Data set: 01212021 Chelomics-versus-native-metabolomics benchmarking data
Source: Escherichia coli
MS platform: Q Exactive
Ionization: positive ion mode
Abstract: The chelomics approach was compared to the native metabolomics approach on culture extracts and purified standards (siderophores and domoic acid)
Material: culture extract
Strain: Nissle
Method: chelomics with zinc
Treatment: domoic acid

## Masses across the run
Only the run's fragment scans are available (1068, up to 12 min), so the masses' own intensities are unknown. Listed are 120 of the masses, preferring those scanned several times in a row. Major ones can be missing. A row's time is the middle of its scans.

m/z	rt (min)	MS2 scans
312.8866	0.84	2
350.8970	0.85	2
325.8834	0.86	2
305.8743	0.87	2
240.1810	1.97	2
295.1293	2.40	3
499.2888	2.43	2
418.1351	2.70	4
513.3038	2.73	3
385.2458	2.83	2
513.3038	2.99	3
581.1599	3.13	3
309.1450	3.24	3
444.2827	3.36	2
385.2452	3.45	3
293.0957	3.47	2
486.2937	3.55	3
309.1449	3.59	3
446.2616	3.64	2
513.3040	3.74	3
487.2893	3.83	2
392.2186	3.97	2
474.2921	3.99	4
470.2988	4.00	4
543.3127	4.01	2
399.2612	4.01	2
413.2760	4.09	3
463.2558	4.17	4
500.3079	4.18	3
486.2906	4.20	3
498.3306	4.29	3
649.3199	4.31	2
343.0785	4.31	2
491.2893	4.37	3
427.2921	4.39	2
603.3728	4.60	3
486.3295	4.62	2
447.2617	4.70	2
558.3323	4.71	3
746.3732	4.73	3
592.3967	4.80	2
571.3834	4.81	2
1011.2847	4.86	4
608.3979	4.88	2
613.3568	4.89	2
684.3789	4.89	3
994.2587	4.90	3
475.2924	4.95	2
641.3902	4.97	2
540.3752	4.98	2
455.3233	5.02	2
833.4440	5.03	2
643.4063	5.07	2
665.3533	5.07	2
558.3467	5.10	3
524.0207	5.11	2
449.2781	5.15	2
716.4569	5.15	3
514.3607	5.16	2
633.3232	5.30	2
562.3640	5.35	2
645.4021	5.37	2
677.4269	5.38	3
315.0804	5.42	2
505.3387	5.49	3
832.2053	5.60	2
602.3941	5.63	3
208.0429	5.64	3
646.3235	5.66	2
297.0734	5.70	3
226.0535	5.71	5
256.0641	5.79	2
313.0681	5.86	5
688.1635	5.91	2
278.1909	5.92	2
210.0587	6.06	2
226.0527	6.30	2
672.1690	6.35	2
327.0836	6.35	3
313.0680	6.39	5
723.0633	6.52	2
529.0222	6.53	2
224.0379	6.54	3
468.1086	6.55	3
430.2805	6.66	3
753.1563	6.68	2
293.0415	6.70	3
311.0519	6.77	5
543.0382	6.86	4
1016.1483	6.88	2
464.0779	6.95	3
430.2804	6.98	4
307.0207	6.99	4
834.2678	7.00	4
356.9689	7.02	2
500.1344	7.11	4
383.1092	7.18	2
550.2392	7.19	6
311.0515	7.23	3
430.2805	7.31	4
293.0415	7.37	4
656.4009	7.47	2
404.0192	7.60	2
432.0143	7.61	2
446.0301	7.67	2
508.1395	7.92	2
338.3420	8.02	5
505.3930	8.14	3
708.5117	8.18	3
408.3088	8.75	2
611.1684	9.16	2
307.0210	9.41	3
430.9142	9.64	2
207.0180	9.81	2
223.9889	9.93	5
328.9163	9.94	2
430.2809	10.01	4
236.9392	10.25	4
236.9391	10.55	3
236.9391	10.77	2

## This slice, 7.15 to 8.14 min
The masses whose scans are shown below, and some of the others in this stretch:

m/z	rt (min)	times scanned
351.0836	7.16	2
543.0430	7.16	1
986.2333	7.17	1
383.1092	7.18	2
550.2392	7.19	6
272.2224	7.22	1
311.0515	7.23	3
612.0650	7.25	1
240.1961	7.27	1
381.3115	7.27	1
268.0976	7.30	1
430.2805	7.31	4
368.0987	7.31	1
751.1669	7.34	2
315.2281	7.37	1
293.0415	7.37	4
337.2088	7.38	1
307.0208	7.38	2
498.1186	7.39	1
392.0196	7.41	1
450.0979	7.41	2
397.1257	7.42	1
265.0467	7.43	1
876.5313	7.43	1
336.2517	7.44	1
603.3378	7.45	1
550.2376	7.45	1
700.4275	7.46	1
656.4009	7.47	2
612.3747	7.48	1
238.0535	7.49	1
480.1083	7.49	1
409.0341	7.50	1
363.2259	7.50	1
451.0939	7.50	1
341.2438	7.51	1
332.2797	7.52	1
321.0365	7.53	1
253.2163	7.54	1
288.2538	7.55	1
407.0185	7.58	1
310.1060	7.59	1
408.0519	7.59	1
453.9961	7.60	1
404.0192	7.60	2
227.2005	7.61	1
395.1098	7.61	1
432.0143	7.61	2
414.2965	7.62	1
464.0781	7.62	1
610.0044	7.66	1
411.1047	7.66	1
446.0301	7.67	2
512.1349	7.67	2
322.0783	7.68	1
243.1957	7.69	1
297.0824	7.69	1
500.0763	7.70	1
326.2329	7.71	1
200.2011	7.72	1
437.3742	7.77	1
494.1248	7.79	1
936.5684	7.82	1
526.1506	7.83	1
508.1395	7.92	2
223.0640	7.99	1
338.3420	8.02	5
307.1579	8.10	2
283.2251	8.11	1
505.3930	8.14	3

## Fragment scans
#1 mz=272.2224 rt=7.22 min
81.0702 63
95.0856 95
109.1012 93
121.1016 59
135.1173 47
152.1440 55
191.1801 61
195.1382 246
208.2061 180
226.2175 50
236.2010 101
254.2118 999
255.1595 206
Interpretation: Likely formula C15H29NO3 ([M+H]+, ion C15H30NO3+). Estimated probability 0.96.
Peaks:
- m/z 254.2118 C15H28NO2+
- m/z 236.2010 C15H26NO+
- m/z 226.2175 C14H28NO+
- m/z 208.2061 C14H26N+
- m/z 195.1382 C12H19O2+
- m/z 191.1801 C14H23+
- m/z 152.1440 C10H18N+
- m/z 135.1173 C10H15+
- m/z 121.1016 C9H13+
- m/z 109.1012 C8H13+
- m/z 95.0856 C7H11+
- m/z 81.0702 C6H9+
Structure candidates for C15H29NO3 [M+H]+, most likely first:
- 15-amino-15-oxopentadecanoic acid, NC(=O)CCCCCCCCCCCCCC(=O)O (in silico), p=16%
- other, p=84%

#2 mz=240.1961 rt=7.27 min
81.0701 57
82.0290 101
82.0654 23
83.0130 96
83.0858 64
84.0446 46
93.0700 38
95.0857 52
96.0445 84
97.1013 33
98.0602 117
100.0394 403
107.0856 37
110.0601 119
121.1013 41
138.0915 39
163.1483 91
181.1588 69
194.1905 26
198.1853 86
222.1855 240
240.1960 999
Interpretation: Composition C14H26NO2+; not identified further. Estimated probability 0.99.
Peaks:
- m/z 240.1960 C14H26NO2+ precursor
- m/z 222.1855 C14H24NO+
- m/z 198.1853 C12H24NO+
- m/z 194.1905 C13H24N+
- m/z 181.1588 C12H21O+
- m/z 163.1483 C12H19+
- m/z 138.0915 C8H12NO+
- m/z 121.1013 C9H13+
- m/z 110.0601 C6H8NO+
- m/z 107.0856 C8H11+
- m/z 100.0394 C4H6NO2+
- m/z 98.0602 C5H8NO+
- m/z 97.1013 C7H13+
- m/z 96.0445 C5H6NO+
- m/z 95.0857 C7H11+
- m/z 93.0700 C7H9+
- m/z 84.0446 C4H6NO+
- m/z 83.0858 C6H11+
- m/z 83.0130 C4H3O2+
- m/z 82.0654 C5H8N+
- m/z 82.0290 C4H4NO+
- m/z 81.0701 C6H9+

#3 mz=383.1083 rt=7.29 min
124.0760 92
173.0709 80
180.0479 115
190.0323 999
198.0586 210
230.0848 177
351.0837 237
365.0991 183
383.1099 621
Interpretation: Likely formula C17H22N2O4S2 ([M+H]+, ion C17H23N2O4S2+). Estimated probability 0.99.
Peaks:
- m/z 383.1099 C17H23N2O4S2+ precursor
- m/z 365.0991 C17H21N2O3S2+
- m/z 351.0837 C16H19N2O3S2+
- m/z 230.0848 C10H16NO3S+
- m/z 198.0586 C9H12NO2S+
- m/z 190.0323 C10H8NOS+
- m/z 180.0479 C9H10NOS+
- m/z 173.0709 C10H9N2O+
- m/z 124.0760 C7H10NO+
Structure candidates for C17H22N2O4S2 [M+H]+, most likely first:
- COC(=O)CCC(O)C1CSC(C2CSC(c3ccccc3O)=N2)N1 (in silico), p=11%
- COC(=O)C(C)C(O)C1CSC(C2CSC(c3ccccc3O)=N2)N1 (in silico), p=7%
- other, p=82%

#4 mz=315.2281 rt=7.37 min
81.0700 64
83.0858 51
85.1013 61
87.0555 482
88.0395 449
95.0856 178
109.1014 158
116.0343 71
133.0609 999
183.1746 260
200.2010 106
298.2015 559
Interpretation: Likely formula C16H30N2O4 ([M+H]+, ion C16H31N2O4+). Estimated probability 0.99. Class: Carboxylic acids and derivatives.
Peaks:
- m/z 298.2015 C16H28NO4+
- m/z 200.2010 C12H26NO+
- m/z 183.1746 C12H23O+
- m/z 133.0609 C4H9N2O3+
- m/z 116.0343 C4H6NO3+
- m/z 109.1014 C8H13+
- m/z 95.0856 C7H11+
- m/z 88.0395 C3H6NO2+
- m/z 87.0555 C3H7N2O+
- m/z 85.1013 C6H13+
- m/z 83.0858 C6H11+
- m/z 81.0700 C6H9+

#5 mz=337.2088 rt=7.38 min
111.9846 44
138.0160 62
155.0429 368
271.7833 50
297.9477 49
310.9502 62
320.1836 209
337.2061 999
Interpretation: Appears at about the same time as scan 4, and the two masses fit one molecule, C16H30N2O4, as [M+H]+ there and [M+Na]+ here. From this scan alone: Candidate ion formulas, none certain: C16H30N2NaO4+, score 0.25. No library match.

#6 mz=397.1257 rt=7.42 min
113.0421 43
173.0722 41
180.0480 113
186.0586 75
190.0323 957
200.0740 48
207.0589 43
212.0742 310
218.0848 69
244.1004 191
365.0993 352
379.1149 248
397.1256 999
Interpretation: Likely formula C18H24N2O4S2 ([M+H]+, ion C18H25N2O4S2+). Estimated probability 0.98.
Peaks:
- m/z 397.1256 C18H25N2O4S2+ precursor
- m/z 379.1149 C18H23N2O3S2+
- m/z 365.0993 C17H21N2O3S2+
- m/z 244.1004 C11H18NO3S+
- m/z 218.0848 C9H16NO3S+
- m/z 212.0742 C10H14NO2S+
- m/z 207.0589 C10H11N2OS+
- m/z 200.0740 C9H14NO2S+
- m/z 190.0323 C10H8NOS+
- m/z 186.0586 C8H12NO2S+
- m/z 180.0480 C9H10NOS+
- m/z 113.0421 C6H9S+
Structure candidates for C18H24N2O4S2 [M+H]+, most likely first:
- COC(=O)C(C)(C)C(O)C1CSC(C2CSC(c3ccccc3O)=N2)N1 (in silico), p=6%
- COC(=O)C(C)CC(O)C1CSC(C2CSC(c3ccccc3O)=N2)N1 (in silico), p=5%
- COC(=O)CCCC(O)C1CSC(C2CSC(c3ccccc3O)=N2)N1 (in silico), p=3%
- other, p=86%

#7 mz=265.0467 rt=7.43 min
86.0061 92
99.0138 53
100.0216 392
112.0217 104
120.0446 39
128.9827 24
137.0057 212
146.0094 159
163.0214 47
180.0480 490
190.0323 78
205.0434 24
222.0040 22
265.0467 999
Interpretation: Likely formula C12H12N2OS2 ([M+H]+, ion C12H13N2OS2+). Estimated probability 0.98. Class: Phenols.
Peaks:
- m/z 265.0467 C12H13N2OS2+ precursor
- m/z 222.0040 C10H8NOS2+
- m/z 205.0434 C10H9N2OS+
- m/z 190.0323 C10H8NOS+
- m/z 180.0480 C9H10NOS+
- m/z 163.0214 C9H7OS+
- m/z 146.0094 C5H8NS2+
- m/z 137.0057 C7H5OS+
- m/z 128.9827 C5H5S2+
- m/z 120.0446 C7H6NO+
- m/z 112.0217 C5H6NS+
- m/z 100.0216 C4H6NS+
- m/z 86.0061 C3H4NS+
Structure candidates for C12H12N2OS2 [M+H]+, most likely first:
- Oc1ccccc1C1=NC(C2N=CCS2)CS1 (in silico), p=15%
- other, p=85%

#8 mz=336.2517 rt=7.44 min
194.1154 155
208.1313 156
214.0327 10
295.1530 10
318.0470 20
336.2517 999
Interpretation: Composition C18H35NNaO3+; not identified further. Estimated probability 0.96.
Peaks:
- m/z 336.2517 C18H35NNaO3+ precursor
- m/z 208.1313 C10H19NNaO2+
- m/z 194.1154 C9H17NNaO2+
Structure candidates for C18H35NO3 [M+Na]+, most likely first:
- N-palmitoylglycine, CCCCCCCCCCCCCCCC(=O)NCC(=O)O, p=34%
- other, p=66%

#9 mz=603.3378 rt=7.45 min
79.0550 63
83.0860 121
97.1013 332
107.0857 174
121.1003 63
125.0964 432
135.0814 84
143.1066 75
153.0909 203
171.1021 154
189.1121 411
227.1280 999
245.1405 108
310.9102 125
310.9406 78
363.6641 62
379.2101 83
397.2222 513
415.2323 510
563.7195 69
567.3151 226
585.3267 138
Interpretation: Tentative composition C30H51O12+.
Peaks:
- m/z 585.3267 C30H49O11+
- m/z 567.3151 C30H47O10+
- m/z 415.2323 C21H35O8+
- m/z 397.2222 C21H33O7+
- m/z 227.1280 C12H19O4+
- m/z 189.1121 C9H17O4+
- m/z 171.1021 C9H15O3+
- m/z 153.0909 C9H13O2+
- m/z 143.1066 C8H15O2+
- m/z 135.0814 C9H11O+
- m/z 125.0964 C8H13O+
- m/z 121.1003 C9H13+
- m/z 107.0857 C8H11+
- m/z 97.1013 C7H13+
- m/z 83.0860 C6H11+
- m/z 79.0550 C6H7+

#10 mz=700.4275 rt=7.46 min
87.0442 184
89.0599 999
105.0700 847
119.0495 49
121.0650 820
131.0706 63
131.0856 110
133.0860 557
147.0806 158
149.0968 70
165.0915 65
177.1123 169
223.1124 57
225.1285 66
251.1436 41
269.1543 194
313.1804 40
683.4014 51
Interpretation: Likely formula C36H58O12 ([M+NH4]+, ion C36H62NO12+). Estimated probability 0.96.
Peaks:
- m/z 683.4014 C36H59O12+
- m/z 313.1804 C20H25O3+
- m/z 269.1543 C18H21O2+
- m/z 251.1436 C18H19O+
- m/z 225.1285 C16H17O+
- m/z 223.1124 C16H15O+
- m/z 177.1123 C8H17O4+
- m/z 165.0915 C10H13O2+
- m/z 149.0968 C10H13O+
- m/z 147.0806 C10H11O+
- m/z 133.0860 C6H13O3+
- m/z 131.0856 C10H11+
- m/z 131.0706 C6H11O3+
- m/z 121.0650 C8H9O+
- m/z 119.0495 C8H7O+
- m/z 105.0700 C8H9+
- m/z 89.0599 C4H9O2+
- m/z 87.0442 C4H7O2+

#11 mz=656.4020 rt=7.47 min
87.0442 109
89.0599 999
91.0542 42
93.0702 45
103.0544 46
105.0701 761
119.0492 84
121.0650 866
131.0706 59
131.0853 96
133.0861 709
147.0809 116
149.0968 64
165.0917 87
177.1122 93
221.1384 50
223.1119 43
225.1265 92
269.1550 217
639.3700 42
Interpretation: Likely formula C34H54O11 ([M+NH4]+, ion C34H58NO11+). Estimated probability 0.97.
Peaks:
- m/z 269.1550 C18H21O2+
- m/z 223.1119 C16H15O+
- m/z 221.1384 C10H21O5+
- m/z 177.1122 C8H17O4+
- m/z 165.0917 C10H13O2+
- m/z 149.0968 C10H13O+
- m/z 147.0809 C10H11O+
- m/z 133.0861 C6H13O3+
- m/z 131.0853 C10H11+
- m/z 131.0706 C6H11O3+
- m/z 121.0650 C8H9O+
- m/z 119.0492 C8H7O+
- m/z 105.0701 C8H9+
- m/z 103.0544 C8H7+
- m/z 93.0702 C7H9+
- m/z 91.0542 C7H7+
- m/z 89.0599 C4H9O2+
- m/z 87.0442 C4H7O2+
Structure candidates for C34H54O11 [M+NH4]+, most likely first:
- CC(c1ccccc1)c1ccc(OCCOCCOCCOCCOCCOCCOCCOCCOCCOCCO)cc1 (in silico), p=8%
- CC(c1ccccc1)c1ccccc1OCCOCCOCCOCCOCCOCCOCCOCCOCCOCCO (in silico), p=3%
- other, p=89%

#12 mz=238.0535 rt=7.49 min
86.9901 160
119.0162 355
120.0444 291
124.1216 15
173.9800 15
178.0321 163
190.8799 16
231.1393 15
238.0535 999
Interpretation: Likely formula C11H11NO3S ([M+H]+, ion C11H12NO3S+). Estimated probability 1.00. Class: Carboxylic acids and derivatives.
Peaks:
- m/z 238.0535 C11H12NO3S+ precursor
- m/z 178.0321 C9H8NOS+
- m/z 120.0444 C7H6NO+
- m/z 119.0162 C4H7O2S+
- m/z 86.9901 C3H3OS+
Structure candidates for C11H11NO3S [M+H]+, most likely first:
- COC(=O)C1CSC(c2ccccc2O)=N1, p=46%
- other, p=54%

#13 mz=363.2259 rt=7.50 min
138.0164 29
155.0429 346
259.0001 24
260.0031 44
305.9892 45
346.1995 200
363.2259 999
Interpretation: Tentatively the lipid FA 14:1 amide of asparagine (C18H32N2O4, [M+Na]+). Estimated probability 0.68.
Peaks:
- m/z 363.2259 C18H32N2NaO4+ precursor
- m/z 346.1995 C18H29NNaO4+
- m/z 155.0429 C4H8N2NaO3+
- m/z 138.0164 C4H5NNaO3+

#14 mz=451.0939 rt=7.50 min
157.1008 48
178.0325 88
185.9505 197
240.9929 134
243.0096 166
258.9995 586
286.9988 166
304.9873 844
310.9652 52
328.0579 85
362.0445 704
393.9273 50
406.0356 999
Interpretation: Neutral losses: C2H7N to 406.0356. Candidate ion formulas, none certain: C18H21N4O6P2+, score 0.10. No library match.

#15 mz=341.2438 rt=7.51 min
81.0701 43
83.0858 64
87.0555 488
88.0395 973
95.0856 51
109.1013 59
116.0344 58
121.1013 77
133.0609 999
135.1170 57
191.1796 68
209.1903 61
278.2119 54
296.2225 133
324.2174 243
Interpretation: Appears at about the same time as scan 13, and the two masses fit one molecule, C18H32N2O4, as [M+Na]+ there and [M+H]+ here. The ion is then C18H33N2O4+.
Peaks:
- m/z 324.2174 C18H30NO4+
- m/z 296.2225 C17H30NO3+
- m/z 278.2119 C17H28NO2+
- m/z 209.1903 C14H25O+
- m/z 191.1796 C14H23+
- m/z 135.1170 C10H15+
- m/z 133.0609 C4H9N2O3+
- m/z 121.1013 C9H13+
- m/z 116.0344 C4H6NO3+
- m/z 109.1013 C8H13+
- m/z 95.0856 C7H11+
- m/z 88.0395 C3H6NO2+
- m/z 87.0555 C3H7N2O+
- m/z 83.0858 C6H11+
- m/z 81.0701 C6H9+

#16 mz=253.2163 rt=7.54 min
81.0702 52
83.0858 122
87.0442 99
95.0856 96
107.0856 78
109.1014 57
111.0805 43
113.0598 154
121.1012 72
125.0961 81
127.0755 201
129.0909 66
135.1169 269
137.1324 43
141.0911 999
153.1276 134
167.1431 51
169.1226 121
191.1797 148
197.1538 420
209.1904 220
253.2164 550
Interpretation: Composition C16H29O2+; not identified further. Estimated probability 0.98.
Peaks:
- m/z 253.2164 C16H29O2+ precursor
- m/z 209.1904 C14H25O+
- m/z 197.1538 C12H21O2+
- m/z 191.1797 C14H23+
- m/z 169.1226 C10H17O2+
- m/z 167.1431 C11H19O+
- m/z 153.1276 C10H17O+
- m/z 141.0911 C8H13O2+
- m/z 137.1324 C10H17+
- m/z 135.1169 C10H15+
- m/z 129.0909 C7H13O2+
- m/z 127.0755 C7H11O2+
- m/z 125.0961 C8H13O+
- m/z 121.1012 C9H13+
- m/z 113.0598 C6H9O2+
- m/z 111.0805 C7H11O+
- m/z 109.1014 C8H13+
- m/z 107.0856 C8H11+
- m/z 95.0856 C7H11+
- m/z 87.0442 C4H7O2+
- m/z 83.0858 C6H11+
- m/z 81.0702 C6H9+

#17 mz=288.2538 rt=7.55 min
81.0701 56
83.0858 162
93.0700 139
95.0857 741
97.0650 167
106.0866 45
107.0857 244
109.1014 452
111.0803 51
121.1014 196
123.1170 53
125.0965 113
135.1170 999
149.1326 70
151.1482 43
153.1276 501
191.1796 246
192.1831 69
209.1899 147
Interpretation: Likely formula C16H30O3 ([M+NH4]+, ion C16H34NO3+). Estimated probability 0.85.
Peaks:
- m/z 209.1899 C14H25O+
- m/z 191.1796 C14H23+
- m/z 153.1276 C10H17O+
- m/z 151.1482 C11H19+
- m/z 149.1326 C11H17+
- m/z 135.1170 C10H15+
- m/z 125.0965 C8H13O+
- m/z 123.1170 C9H15+
- m/z 121.1014 C9H13+
- m/z 111.0803 C7H11O+
- m/z 109.1014 C8H13+
- m/z 107.0857 C8H11+
- m/z 97.0650 C6H9O+
- m/z 95.0857 C7H11+
- m/z 93.0700 C7H9+
- m/z 83.0858 C6H11+
- m/z 81.0701 C6H9+
Structure candidates for C16H30O3 [M+NH4]+, most likely first:
- 7-(2-hydroxyethoxy)-2,4,7,9-tetramethyldec-5-yn-4-ol, CC(C)CC(C)(O)C#CC(C)(CC(C)C)OCCO, p=17%
- other, p=83%

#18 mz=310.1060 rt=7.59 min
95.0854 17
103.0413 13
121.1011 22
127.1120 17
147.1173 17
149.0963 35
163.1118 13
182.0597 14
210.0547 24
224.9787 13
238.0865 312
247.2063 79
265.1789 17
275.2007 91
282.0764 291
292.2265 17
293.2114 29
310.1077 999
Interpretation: Tentative composition C18H16NO4+. Estimated probability 0.78.
Peaks:
- m/z 310.1077 C18H16NO4+ precursor
- m/z 282.0764 C16H12NO4+
- m/z 238.0865 C15H12NO2+
- m/z 210.0547 C13H8NO2+
- m/z 182.0597 C12H8NO+
Structure candidates for C18H15NO4 [M+H]+, most likely first:
- ethyl 4-(1,3-dioxo-4H-isoquinolin-2-yl)benzoate, CCOC(=O)c1ccc(N2C(=O)Cc3ccccc3C2=O)cc1, p=7%
- ethyl 2-(4-hydroxyphenyl)-4-oxoquinoline-1-carboxylate, CCOC(=O)n1c(-c2ccc(O)cc2)cc(=O)c2ccccc21, p=4%
- other, p=89%

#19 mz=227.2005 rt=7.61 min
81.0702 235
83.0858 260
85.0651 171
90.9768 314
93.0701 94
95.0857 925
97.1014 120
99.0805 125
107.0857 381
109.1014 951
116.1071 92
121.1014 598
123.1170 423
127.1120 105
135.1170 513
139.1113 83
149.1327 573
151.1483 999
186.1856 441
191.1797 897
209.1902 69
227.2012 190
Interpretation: Composition C14H27O2+; not identified further. Estimated probability 1.00.
Peaks:
- m/z 227.2012 C14H27O2+ precursor
- m/z 209.1902 C14H25O+
- m/z 191.1797 C14H23+
- m/z 151.1483 C11H19+
- m/z 149.1327 C11H17+
- m/z 139.1113 C9H15O+
- m/z 127.1120 C8H15O+
- m/z 123.1170 C9H15+
- m/z 121.1014 C9H13+
- m/z 109.1014 C8H13+
- m/z 107.0857 C8H11+
- m/z 99.0805 C6H11O+
- m/z 97.1014 C7H13+
- m/z 95.0857 C7H11+
- m/z 93.0701 C7H9+
- m/z 85.0651 C5H9O+
- m/z 83.0858 C6H11+
- m/z 81.0702 C6H9+

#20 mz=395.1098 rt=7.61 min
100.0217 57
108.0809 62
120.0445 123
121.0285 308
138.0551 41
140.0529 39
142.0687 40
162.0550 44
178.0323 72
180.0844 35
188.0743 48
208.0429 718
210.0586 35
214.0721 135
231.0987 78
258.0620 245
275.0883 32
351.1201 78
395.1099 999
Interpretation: Likely formula C18H22N2O4S2 ([M+H]+, ion C18H23N2O4S2+). Estimated probability 0.94. Class: Carboxylic acids and derivatives.
Peaks:
- m/z 395.1099 C18H23N2O4S2+ precursor
- m/z 351.1201 C17H23N2O2S2+
- m/z 275.0883 C11H19N2O2S2+
- m/z 258.0620 C11H16NO2S2+
- m/z 231.0987 C10H19N2S2+
- m/z 214.0721 C10H16NS2+
- m/z 210.0586 C10H12NO2S+
- m/z 208.0429 C10H10NO2S+
- m/z 188.0743 C8H14NO2S+
- m/z 180.0844 C10H14NS+
- m/z 178.0323 C9H8NOS+
- m/z 162.0550 C9H8NO2+
- m/z 142.0687 C7H12NS+
- m/z 140.0529 C7H10NS+
- m/z 138.0551 C7H8NO2+
- m/z 121.0285 C7H5O2+
- m/z 120.0445 C7H6NO+
- m/z 108.0809 C7H10N+
- m/z 100.0217 C4H6NS+
Structure candidates for C18H22N2O4S2 [M+H]+, most likely first:
- CC1(C(=O)O)CSC(C(C)(C)C(O)C2CSC(c3ccccc3O)=N2)=N1 (in silico), p=6%
- CC1(C(=O)O)CSC(C(C)(C)C(S)C2COC(c3ccccc3O)=N2)=N1 (in silico), p=4%
- other, p=90%

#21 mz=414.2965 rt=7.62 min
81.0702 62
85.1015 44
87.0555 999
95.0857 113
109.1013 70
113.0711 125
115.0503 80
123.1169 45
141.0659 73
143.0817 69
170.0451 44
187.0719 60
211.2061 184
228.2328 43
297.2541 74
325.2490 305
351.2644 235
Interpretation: Likely formula C21H39N3O5 ([M+H]+, ion C21H40N3O5+). Estimated probability 0.82. Class: Carboxylic acids and derivatives.
Peaks:
- m/z 351.2644 C20H35N2O3+
- m/z 325.2490 C18H33N2O3+
- m/z 297.2541 C17H33N2O2+
- m/z 228.2328 C14H30NO+
- m/z 211.2061 C14H27O+
- m/z 187.0719 C7H11N2O4+
- m/z 170.0451 C7H8NO4+
- m/z 143.0817 C6H11N2O2+
- m/z 141.0659 C6H9N2O2+
- m/z 123.1169 C9H15+
- m/z 115.0503 C4H7N2O2+
- m/z 113.0711 C5H9N2O+
- m/z 109.1013 C8H13+
- m/z 95.0857 C7H11+
- m/z 87.0555 C3H7N2O+
- m/z 85.1015 C6H13+
- m/z 81.0702 C6H9+

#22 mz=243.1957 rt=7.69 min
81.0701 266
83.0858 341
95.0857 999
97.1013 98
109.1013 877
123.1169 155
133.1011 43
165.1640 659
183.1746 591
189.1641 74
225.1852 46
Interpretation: Composition C14H27O3+; not identified further. Estimated probability 1.00.
Peaks:
- m/z 225.1852 C14H25O2+
- m/z 189.1641 C14H21+
- m/z 183.1746 C12H23O+
- m/z 165.1640 C12H21+
- m/z 133.1011 C10H13+
- m/z 123.1169 C9H15+
- m/z 109.1013 C8H13+
- m/z 97.1013 C7H13+
- m/z 95.0857 C7H11+
- m/z 83.0858 C6H11+
- m/z 81.0701 C6H9+
Structure candidates for C14H26O3 [M+H]+, most likely first:
- [(Z)-12-hydroxydodec-9-enyl] acetate, CC(=O)OCCCCCCCCC=CCCO, p=15%
- other, p=85%

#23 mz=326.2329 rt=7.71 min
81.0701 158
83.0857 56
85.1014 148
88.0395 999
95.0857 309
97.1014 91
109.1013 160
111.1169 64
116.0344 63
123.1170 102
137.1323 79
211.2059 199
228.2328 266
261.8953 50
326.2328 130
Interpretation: Composition C18H32NO4+; not identified further. Estimated probability 1.00. Class: Carboxylic acids and derivatives.
Peaks:
- m/z 326.2328 C18H32NO4+ precursor
- m/z 228.2328 C14H30NO+
- m/z 211.2059 C14H27O+
- m/z 137.1323 C10H17+
- m/z 123.1170 C9H15+
- m/z 116.0344 C4H6NO3+
- m/z 111.1169 C8H15+
- m/z 109.1013 C8H13+
- m/z 97.1014 C7H13+
- m/z 95.0857 C7H11+
- m/z 88.0395 C3H6NO2+
- m/z 85.1014 C6H13+
- m/z 83.0857 C6H11+
- m/z 81.0701 C6H9+

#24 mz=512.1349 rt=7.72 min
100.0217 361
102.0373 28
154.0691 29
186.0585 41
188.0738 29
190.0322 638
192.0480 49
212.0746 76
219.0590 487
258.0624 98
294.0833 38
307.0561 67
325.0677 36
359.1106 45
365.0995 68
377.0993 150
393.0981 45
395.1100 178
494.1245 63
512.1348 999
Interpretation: Likely formula C22H29N3O5S3 ([M+H]+, ion C22H30N3O5S3+). Estimated probability 0.93. Class: Carboxylic acids and derivatives.
Peaks:
- m/z 512.1348 C22H30N3O5S3+ precursor
- m/z 494.1245 C22H28N3O4S3+
- m/z 395.1100 C18H23N2O4S2+
- m/z 393.0981 C15H25N2O4S3+
- m/z 377.0993 C18H21N2O3S2+
- m/z 365.0995 C17H21N2O3S2+
- m/z 359.1106 C15H23N2O4S2+
- m/z 325.0677 C14H17N2O3S2+
- m/z 307.0561 C14H15N2O2S2+
- m/z 294.0833 C11H20NO4S2+
- m/z 258.0624 C11H16NO2S2+
- m/z 219.0590 C11H11N2OS+
- m/z 212.0746 C10H14NO2S+
- m/z 192.0480 C10H10NOS+
- m/z 190.0322 C10H8NOS+
- m/z 188.0738 C8H14NO2S+
- m/z 186.0585 C8H12NO2S+
- m/z 154.0691 C8H12NS+
- m/z 102.0373 C4H8NS+
- m/z 100.0217 C4H6NS+

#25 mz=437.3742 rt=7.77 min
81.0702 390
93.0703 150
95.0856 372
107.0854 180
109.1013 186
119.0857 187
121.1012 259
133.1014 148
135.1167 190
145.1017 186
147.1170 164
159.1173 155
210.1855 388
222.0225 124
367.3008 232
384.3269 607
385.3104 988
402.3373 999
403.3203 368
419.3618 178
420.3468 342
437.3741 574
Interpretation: Ion C26H49N2O3+; neutral C26H48N2O3, RDBE 4; structure open.
Peaks:
- m/z 437.3741 C26H49N2O3+ precursor
- m/z 420.3468 C26H46NO3+
- m/z 402.3373 C26H44NO2+
- m/z 384.3269 C26H42NO+
- m/z 210.1855 C13H24NO+
- m/z 159.1173 C12H15+
- m/z 147.1170 C11H15+
- m/z 145.1017 C11H13+
- m/z 135.1167 C10H15+
- m/z 133.1014 C10H13+
- m/z 121.1012 C9H13+
- m/z 119.0857 C9H11+
- m/z 109.1013 C8H13+
- m/z 107.0854 C8H11+
- m/z 95.0856 C7H11+
- m/z 93.0703 C7H9+
- m/z 81.0702 C6H9+

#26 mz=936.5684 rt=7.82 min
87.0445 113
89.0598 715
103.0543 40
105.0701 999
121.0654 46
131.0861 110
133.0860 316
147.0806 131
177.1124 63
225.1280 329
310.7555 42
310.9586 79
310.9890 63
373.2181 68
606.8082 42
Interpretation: Tentative composition C50H82NO15+. Estimated probability 0.53.
Peaks:
- m/z 373.2181 C26H29O2+
- m/z 310.9890 C8H7O13+
- m/z 225.1280 C16H17O+
- m/z 177.1124 C8H17O4+
- m/z 147.0806 C10H11O+
- m/z 133.0860 C6H13O3+
- m/z 131.0861 C10H11+
- m/z 121.0654 C8H9O+
- m/z 105.0701 C8H9+
- m/z 103.0543 C8H7+
- m/z 89.0598 C4H9O2+
- m/z 87.0445 C4H7O2+

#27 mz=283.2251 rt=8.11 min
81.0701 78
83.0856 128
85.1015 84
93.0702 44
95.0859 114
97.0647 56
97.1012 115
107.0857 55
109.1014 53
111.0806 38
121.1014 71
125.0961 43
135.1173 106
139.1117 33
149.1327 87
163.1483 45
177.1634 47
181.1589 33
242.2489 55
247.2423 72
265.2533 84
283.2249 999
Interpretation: Low-mass fragments fit 163.1483 C12H19+, 149.1327 C11H17+, 139.1117 C9H15O+, 125.0961 C8H13O+, 121.1014 C9H13+, 111.0806 C7H11O+, 109.1014 C8H13+, 107.0857 C8H11+, 97.1012 C7H13+, 97.0647 C6H9O+, 93.0702 C7H9+, 85.1015 C6H13+, 83.0856 C6H11+, 81.0701 C6H9+. No confident formula. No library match.

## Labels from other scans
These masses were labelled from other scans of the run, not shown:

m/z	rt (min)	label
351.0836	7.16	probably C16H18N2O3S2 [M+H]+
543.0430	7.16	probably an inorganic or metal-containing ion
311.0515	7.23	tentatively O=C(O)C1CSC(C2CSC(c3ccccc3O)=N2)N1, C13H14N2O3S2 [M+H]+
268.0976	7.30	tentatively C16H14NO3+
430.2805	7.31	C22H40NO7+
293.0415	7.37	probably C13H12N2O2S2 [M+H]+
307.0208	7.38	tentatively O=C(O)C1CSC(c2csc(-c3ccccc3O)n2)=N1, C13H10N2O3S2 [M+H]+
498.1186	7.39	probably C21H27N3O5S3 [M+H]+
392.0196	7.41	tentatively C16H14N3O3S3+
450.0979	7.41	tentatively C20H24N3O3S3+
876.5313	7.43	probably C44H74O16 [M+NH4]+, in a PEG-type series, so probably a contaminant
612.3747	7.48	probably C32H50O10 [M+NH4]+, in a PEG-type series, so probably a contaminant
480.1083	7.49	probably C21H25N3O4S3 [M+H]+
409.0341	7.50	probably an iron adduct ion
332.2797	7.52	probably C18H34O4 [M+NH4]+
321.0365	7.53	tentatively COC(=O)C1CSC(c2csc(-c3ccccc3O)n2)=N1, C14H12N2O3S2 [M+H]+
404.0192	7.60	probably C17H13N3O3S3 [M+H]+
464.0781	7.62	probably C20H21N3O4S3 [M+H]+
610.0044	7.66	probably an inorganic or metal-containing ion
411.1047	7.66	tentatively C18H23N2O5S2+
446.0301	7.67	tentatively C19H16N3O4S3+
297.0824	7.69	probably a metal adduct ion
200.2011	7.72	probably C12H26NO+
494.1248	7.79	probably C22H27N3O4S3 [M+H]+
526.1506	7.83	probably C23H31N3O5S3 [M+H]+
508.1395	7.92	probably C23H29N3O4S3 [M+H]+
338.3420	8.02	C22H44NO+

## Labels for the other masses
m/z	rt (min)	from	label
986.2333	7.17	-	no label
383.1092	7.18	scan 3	probably C17H22N2O4S2 [M+H]+
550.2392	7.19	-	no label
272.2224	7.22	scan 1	probably C15H29NO3 [M+H]+
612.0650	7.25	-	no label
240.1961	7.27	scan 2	C14H26NO2+
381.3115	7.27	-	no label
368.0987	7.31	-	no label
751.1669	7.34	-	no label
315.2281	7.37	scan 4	probably C16H30N2O4 [M+H]+
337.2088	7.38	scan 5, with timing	probably [M+Na]+ of the molecule that gives 315.2281 (C16H30N2O4)
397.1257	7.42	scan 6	probably C18H24N2O4S2 [M+H]+
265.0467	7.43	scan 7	probably C12H12N2OS2 [M+H]+
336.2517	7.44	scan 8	C18H35NNaO3+
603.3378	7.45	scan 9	tentatively C30H51O12+
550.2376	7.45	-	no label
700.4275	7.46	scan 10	probably C36H58O12 [M+NH4]+, in a PEG-type series, so probably a contaminant
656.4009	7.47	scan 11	probably C34H54O11 [M+NH4]+, in a PEG-type series, so probably a contaminant
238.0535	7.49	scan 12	probably C11H11NO3S [M+H]+
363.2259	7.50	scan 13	tentatively FA 14:1 amide of asparagine, C18H32N2O4 [M+Na]+
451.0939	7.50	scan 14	no label
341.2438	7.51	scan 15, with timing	probably [M+H]+ of the molecule that gives 363.2259 (tentatively FA 14:1 amide of asparagine)
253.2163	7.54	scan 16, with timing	probably [M+H-H2O]+ of the molecule that gives 288.2538 (C16H30O3)
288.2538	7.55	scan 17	probably C16H30O3 [M+NH4]+
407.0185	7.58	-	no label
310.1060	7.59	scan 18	tentatively C18H16NO4+
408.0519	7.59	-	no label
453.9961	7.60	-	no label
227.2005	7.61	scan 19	C14H27O2+
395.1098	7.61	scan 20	probably C18H22N2O4S2 [M+H]+
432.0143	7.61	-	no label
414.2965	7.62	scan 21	probably C21H39N3O5 [M+H]+
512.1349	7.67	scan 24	probably C22H29N3O5S3 [M+H]+
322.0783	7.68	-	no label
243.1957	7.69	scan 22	C14H27O3+
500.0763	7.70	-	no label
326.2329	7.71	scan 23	C18H32NO4+
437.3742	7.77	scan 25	C26H49N2O3+
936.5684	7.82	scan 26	tentatively C50H82NO15+
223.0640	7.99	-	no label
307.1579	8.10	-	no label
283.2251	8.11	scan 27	no label
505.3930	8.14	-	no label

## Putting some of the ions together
- At 7.37 min, 2 masses probably come from one molecule, C16H30N2O4: 315.2281 [M+H]+ and 337.2088 [M+Na]+.
- At 7.50 min, 2 masses probably come from one molecule, tentatively FA 14:1 amide of asparagine (C18H32N2O4): 363.2259 [M+Na]+ and 341.2438 [M+H]+.
- At 7.55 min, 2 masses probably come from one molecule, C16H30O3: 288.2538 [M+NH4]+ and 253.2163 [M+H-H2O]+.